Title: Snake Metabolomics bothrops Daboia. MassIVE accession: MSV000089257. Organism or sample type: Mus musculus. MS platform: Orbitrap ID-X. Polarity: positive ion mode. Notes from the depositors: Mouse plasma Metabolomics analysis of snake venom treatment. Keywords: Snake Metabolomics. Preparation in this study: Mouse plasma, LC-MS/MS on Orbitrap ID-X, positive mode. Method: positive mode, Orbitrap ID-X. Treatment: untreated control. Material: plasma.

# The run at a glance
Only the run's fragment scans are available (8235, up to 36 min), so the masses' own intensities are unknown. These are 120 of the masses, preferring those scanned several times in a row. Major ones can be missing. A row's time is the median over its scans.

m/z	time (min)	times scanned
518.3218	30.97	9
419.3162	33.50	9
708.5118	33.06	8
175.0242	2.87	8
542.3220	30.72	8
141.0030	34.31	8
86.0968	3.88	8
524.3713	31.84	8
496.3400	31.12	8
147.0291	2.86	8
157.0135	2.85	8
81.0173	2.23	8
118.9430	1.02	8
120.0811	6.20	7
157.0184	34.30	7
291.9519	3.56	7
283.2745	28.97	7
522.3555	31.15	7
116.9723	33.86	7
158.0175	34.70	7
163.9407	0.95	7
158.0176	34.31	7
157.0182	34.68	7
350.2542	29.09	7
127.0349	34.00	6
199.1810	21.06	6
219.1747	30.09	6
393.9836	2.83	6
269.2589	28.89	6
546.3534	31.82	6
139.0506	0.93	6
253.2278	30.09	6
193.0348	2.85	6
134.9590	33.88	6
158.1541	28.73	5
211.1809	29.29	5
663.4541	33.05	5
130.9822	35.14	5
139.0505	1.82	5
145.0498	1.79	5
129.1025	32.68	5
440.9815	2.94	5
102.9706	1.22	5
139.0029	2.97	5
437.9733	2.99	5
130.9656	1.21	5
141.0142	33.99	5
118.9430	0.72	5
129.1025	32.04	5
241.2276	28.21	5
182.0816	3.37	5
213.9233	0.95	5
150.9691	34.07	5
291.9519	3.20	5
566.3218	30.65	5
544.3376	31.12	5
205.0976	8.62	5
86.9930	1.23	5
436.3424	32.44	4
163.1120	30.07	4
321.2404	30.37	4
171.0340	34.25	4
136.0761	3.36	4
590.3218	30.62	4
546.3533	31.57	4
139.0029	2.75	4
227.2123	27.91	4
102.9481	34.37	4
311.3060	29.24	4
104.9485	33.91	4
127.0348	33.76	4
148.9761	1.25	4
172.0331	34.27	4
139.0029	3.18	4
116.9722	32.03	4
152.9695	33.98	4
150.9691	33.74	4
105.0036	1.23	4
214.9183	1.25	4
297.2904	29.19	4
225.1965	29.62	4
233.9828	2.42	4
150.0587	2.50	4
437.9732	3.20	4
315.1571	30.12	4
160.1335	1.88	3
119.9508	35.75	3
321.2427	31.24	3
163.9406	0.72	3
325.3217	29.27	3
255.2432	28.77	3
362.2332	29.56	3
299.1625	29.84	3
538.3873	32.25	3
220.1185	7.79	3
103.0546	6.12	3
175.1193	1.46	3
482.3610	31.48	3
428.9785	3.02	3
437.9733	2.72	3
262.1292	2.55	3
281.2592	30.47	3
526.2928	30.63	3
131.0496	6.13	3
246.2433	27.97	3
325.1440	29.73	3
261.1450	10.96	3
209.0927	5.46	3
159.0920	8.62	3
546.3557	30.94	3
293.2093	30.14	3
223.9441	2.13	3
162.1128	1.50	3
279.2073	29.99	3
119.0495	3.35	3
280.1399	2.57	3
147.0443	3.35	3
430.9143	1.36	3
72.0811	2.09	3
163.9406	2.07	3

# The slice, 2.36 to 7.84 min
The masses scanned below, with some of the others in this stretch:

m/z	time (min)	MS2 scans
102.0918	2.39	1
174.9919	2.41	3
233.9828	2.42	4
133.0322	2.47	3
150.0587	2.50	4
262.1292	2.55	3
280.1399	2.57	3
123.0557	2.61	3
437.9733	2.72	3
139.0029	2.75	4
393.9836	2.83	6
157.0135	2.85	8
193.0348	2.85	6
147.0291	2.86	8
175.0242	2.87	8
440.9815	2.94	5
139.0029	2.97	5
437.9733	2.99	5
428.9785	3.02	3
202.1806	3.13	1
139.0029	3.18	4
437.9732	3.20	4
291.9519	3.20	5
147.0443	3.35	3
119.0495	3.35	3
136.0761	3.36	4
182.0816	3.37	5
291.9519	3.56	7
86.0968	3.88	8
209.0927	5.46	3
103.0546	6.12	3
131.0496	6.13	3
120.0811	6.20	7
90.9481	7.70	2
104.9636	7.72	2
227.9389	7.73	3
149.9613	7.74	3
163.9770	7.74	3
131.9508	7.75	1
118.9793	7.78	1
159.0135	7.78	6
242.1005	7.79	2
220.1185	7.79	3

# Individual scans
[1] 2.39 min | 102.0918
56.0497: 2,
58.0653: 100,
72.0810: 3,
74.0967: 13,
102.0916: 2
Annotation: Composition C5H12NO+; not identified further. Confidence 1.00.
Assigned peaks: 102.0916 C5H12NO+ precursor; 74.0967 C4H12N+ loss of CO; 58.0653 C3H8N+ loss of C2H4O

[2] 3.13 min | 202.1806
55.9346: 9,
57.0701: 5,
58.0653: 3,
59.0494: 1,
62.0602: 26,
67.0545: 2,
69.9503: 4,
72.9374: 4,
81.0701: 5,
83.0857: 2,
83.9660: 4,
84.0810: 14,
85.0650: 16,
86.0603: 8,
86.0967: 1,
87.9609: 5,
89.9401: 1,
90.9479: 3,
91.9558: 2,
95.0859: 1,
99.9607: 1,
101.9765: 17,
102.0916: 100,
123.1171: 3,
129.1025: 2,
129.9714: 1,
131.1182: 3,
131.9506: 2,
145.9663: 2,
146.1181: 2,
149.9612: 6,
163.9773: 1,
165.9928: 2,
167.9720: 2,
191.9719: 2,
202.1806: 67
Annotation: [M+H]+ of C11H23NO2. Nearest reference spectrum 4-Hydroxy-1-(2-hydroxyethyl)-2,2,6,6-tetramethylpiperidine, CC1(C)CC(O)CC(C)(C)N1CCO; the fit is partial, so an isomer is as likely.
Assigned peaks: 202.1806 C11H24NO2+ precursor; 146.1181 C7H16NO2+ loss of C4H8; 123.1171 C9H15+; 102.0916 C5H12NO+; 95.0859 C7H11+; 85.0650 C5H9O+; 84.0810 C5H10N+; 83.0857 C6H11+; 81.0701 C6H9+; 67.0545 C5H7+; 62.0602 C2H8NO+; 59.0494 C3H7O+; 58.0653 C3H8N+; 57.0701 C4H9+

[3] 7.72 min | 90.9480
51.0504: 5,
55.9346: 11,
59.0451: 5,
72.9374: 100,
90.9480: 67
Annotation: Reads as inorganic or metal-containing ion. This scan alone may not settle the call. Confidence 0.78.

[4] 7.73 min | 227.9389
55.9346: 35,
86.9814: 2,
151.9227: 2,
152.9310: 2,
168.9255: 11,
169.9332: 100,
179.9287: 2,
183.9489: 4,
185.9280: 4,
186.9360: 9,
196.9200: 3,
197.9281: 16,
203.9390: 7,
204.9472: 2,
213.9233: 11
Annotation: Reads as inorganic or metal-containing ion. Confidence 0.80.

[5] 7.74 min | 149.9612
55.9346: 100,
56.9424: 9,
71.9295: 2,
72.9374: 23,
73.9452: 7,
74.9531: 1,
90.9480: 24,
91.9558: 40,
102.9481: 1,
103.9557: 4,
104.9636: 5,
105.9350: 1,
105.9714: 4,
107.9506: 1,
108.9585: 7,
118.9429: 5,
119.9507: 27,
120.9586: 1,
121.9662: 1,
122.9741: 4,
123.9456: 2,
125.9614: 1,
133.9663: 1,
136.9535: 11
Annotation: Reads as inorganic or metal-containing ion. Confidence 0.80.

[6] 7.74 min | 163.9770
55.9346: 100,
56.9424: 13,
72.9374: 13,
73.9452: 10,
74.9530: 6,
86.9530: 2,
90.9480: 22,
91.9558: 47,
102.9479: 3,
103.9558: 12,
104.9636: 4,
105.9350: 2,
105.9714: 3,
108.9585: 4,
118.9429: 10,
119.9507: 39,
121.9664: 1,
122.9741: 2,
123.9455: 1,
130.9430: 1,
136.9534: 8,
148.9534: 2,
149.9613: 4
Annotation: Reads as inorganic or metal-containing ion. Confidence 0.80.

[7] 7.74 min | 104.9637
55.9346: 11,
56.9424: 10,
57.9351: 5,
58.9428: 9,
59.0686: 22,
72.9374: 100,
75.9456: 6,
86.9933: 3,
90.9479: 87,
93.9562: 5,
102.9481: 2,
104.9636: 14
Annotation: Reads as inorganic or metal-containing ion. Confidence 0.80.

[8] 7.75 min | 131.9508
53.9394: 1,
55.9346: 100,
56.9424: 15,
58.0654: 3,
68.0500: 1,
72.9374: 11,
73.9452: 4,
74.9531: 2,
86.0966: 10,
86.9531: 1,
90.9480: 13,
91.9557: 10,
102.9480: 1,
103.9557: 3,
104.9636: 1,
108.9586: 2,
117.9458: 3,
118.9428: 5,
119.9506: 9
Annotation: Reads as inorganic or metal-containing ion. Confidence 0.80.

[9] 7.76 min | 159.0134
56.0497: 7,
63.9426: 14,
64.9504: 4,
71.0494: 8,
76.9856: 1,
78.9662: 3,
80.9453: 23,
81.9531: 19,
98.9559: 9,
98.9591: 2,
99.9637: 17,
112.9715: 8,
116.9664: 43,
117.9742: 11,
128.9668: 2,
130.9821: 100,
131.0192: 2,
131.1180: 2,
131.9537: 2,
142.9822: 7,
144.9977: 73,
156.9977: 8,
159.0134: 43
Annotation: Reads as inorganic or metal-containing ion. Confidence 0.80.

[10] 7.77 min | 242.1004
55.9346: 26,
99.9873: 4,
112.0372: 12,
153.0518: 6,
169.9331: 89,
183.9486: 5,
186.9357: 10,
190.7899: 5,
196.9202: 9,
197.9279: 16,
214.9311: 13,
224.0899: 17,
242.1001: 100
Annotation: Composition C9H17NNaO5+; not identified further. This ion alone may not settle the call. Some main peaks are unassigned, so the spectrum may be mixed.

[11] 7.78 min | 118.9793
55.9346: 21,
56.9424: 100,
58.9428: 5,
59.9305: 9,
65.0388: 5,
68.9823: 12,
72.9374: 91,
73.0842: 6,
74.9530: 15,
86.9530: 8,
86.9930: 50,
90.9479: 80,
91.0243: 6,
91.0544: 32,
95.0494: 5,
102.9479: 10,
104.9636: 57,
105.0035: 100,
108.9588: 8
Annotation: Probably not a sample metabolite as such: iron adduct ion, FeC2H7O2+. Confidence 0.97.

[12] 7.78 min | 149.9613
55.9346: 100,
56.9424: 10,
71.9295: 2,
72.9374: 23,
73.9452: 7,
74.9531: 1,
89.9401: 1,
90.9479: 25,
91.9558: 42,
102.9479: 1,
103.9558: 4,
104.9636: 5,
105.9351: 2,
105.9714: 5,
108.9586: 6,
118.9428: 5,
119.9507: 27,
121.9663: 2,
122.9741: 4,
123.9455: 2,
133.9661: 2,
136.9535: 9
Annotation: Reads as inorganic or metal-containing ion. Confidence 0.80.

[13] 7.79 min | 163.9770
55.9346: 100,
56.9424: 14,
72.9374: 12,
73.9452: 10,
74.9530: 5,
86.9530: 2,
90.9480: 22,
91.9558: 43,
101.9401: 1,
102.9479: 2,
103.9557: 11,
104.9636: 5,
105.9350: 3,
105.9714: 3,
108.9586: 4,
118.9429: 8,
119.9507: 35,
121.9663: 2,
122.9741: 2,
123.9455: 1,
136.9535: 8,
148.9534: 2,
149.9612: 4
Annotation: Reads as inorganic or metal-containing ion. Confidence 0.80.

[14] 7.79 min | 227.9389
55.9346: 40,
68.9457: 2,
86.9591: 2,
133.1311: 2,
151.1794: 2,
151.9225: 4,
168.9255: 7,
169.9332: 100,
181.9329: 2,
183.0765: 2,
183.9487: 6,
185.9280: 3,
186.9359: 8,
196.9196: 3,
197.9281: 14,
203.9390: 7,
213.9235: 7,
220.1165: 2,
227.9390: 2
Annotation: Reads as inorganic or metal-containing ion. Confidence 0.80.

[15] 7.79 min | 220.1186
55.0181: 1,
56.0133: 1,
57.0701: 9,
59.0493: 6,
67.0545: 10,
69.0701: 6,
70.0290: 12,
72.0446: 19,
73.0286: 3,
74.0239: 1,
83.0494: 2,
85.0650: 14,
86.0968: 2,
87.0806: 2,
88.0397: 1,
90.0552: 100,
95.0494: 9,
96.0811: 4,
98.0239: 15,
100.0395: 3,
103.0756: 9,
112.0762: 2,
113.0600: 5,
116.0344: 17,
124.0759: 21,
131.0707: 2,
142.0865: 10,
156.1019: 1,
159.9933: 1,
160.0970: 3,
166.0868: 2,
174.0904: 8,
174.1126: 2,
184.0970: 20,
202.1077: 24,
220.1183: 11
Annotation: pantothenic acid, C9H17NO5, [M+H]+, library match (level 2). SMILES CC(C)(CO)C(O)C(=O)NCCC(=O)O. Compound class: Organooxygen compounds.
Assigned peaks: 220.1183 C9H18NO5+ precursor; 202.1077 C9H16NO4+ loss of H2O; 184.0970 C9H14NO3+ loss of 2 H2O; 174.1126 C8H16NO3+ loss of CH2O2; 166.0868 C9H12NO2+ loss of 3 H2O; 160.0970 C7H14NO3+ (piece *CNC(=O)C(O)C(C)(C)CO); 156.1019 C8H14NO2+ loss of CH2O2 + H2O; 142.0865 C7H12NO2+ loss of C2H6O3; 131.0707 C6H11O3+ (piece *C(=O)C(O)C(C)(C)CO); 124.0759 C7H10NO+; 116.0344 C4H6NO3+ (piece *C(=O)NCCC(=O)O); 113.0600 C6H9O2+; 112.0762 C6H10NO+; 103.0756 C5H11O2+ (piece *C(O)C(C)(C)CO); 100.0395 C4H6NO2+; 98.0239 C4H4NO2+; 96.0811 C6H10N+; 95.0494 C6H7O+; 90.0552 C3H8NO2+; 87.0806 C5H11O+; 86.0968 C5H12N+; 85.0650 C5H9O+; 83.0494 C5H7O+; 74.0239 C2H4NO2+; 73.0286 C3H5O2+; 72.0446 C3H6NO+; 70.0290 C3H4NO+; 69.0701 C5H9+; 67.0545 C5H7+; 59.0493 C3H7O+; 57.0701 C4H9+; 55.0181 C3H3O+

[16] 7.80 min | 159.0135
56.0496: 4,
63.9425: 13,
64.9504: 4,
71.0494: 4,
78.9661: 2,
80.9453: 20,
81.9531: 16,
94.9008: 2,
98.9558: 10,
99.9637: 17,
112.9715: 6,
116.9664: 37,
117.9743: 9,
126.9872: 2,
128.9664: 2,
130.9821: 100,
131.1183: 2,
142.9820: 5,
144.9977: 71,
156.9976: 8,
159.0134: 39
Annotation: Reads as inorganic or metal-containing ion. Confidence 0.80.

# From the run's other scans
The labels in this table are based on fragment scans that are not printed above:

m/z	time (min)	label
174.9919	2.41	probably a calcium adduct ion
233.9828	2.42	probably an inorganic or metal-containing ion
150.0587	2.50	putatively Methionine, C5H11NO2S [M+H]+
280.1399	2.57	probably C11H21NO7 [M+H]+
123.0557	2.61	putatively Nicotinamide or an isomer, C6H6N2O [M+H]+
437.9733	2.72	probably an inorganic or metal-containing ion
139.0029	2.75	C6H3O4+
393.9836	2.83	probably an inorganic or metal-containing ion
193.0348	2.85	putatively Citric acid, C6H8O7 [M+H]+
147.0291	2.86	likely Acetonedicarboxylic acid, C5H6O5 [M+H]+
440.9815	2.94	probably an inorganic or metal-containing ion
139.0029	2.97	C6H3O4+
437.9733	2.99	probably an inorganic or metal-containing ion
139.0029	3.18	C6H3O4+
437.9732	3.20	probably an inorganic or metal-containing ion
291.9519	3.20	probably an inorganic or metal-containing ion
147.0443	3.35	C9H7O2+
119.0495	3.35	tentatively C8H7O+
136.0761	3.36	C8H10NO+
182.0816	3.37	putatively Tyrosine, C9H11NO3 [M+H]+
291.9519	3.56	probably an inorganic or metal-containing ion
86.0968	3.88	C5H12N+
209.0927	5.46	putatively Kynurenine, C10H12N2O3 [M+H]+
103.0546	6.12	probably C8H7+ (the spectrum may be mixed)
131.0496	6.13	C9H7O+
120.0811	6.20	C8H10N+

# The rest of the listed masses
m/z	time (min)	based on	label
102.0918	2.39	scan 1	C5H12NO+
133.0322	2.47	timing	probably [M+H-NH3]+ of the molecule that gives 150.0587 (putatively Methionine)
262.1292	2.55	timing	probably [M+H-H2O]+ of the molecule that gives 280.1399 (C11H21NO7)
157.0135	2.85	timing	probably [M+H-2H2O]+ of the molecule that gives 193.0348 (putatively Citric acid)
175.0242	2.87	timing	probably [M+H-H2O]+ of the molecule that gives 193.0348 (putatively Citric acid)
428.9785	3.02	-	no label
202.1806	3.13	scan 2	tentatively 4-Hydroxy-1-(2-hydroxyethyl)-2,2,6,6-tetramethylpiperidine or an isomer, C11H23NO2 [M+H]+, usually a lab contaminant
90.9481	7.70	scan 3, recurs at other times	probably an inorganic or metal-containing ion (perhaps background, or a peak's tail)
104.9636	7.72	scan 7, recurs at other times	probably an inorganic or metal-containing ion (perhaps background, or a peak's tail)
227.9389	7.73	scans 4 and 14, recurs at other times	probably an inorganic or metal-containing ion (perhaps background, or a peak's tail)
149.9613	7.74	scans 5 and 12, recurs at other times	probably an inorganic or metal-containing ion (perhaps background, or a peak's tail)
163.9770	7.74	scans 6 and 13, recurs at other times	probably an inorganic or metal-containing ion (perhaps background, or a peak's tail)
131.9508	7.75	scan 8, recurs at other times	probably an inorganic or metal-containing ion (perhaps background, or a peak's tail)
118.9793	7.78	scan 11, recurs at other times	probably an iron adduct ion (perhaps background, or a peak's tail)
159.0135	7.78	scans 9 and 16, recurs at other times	probably an inorganic or metal-containing ion (perhaps background, or a peak's tail)
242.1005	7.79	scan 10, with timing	probably [M+Na]+ of the molecule that gives 220.1185 (putatively pantothenic acid)
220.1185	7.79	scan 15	putatively pantothenic acid, C9H17NO5 [M+H]+

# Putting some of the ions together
- At 2.50 min, 2 masses probably come from one molecule, putatively Methionine (C5H11NO2S): 150.0587 [M+H]+ and 133.0322 [M+H-NH3]+.
- At 2.57 min, 2 masses probably come from one molecule, C11H21NO7: 280.1399 [M+H]+ and 262.1292 [M+H-H2O]+.
- At 2.85 min, 3 masses probably come from one molecule, putatively Citric acid (C6H8O7): 193.0348 [M+H]+, 175.0242 [M+H-H2O]+ and 157.0135 [M+H-2H2O]+.
- At 7.79 min, 2 masses probably come from one molecule, putatively pantothenic acid (C9H17NO5): 220.1185 [M+H]+ and 242.1005 [M+Na]+.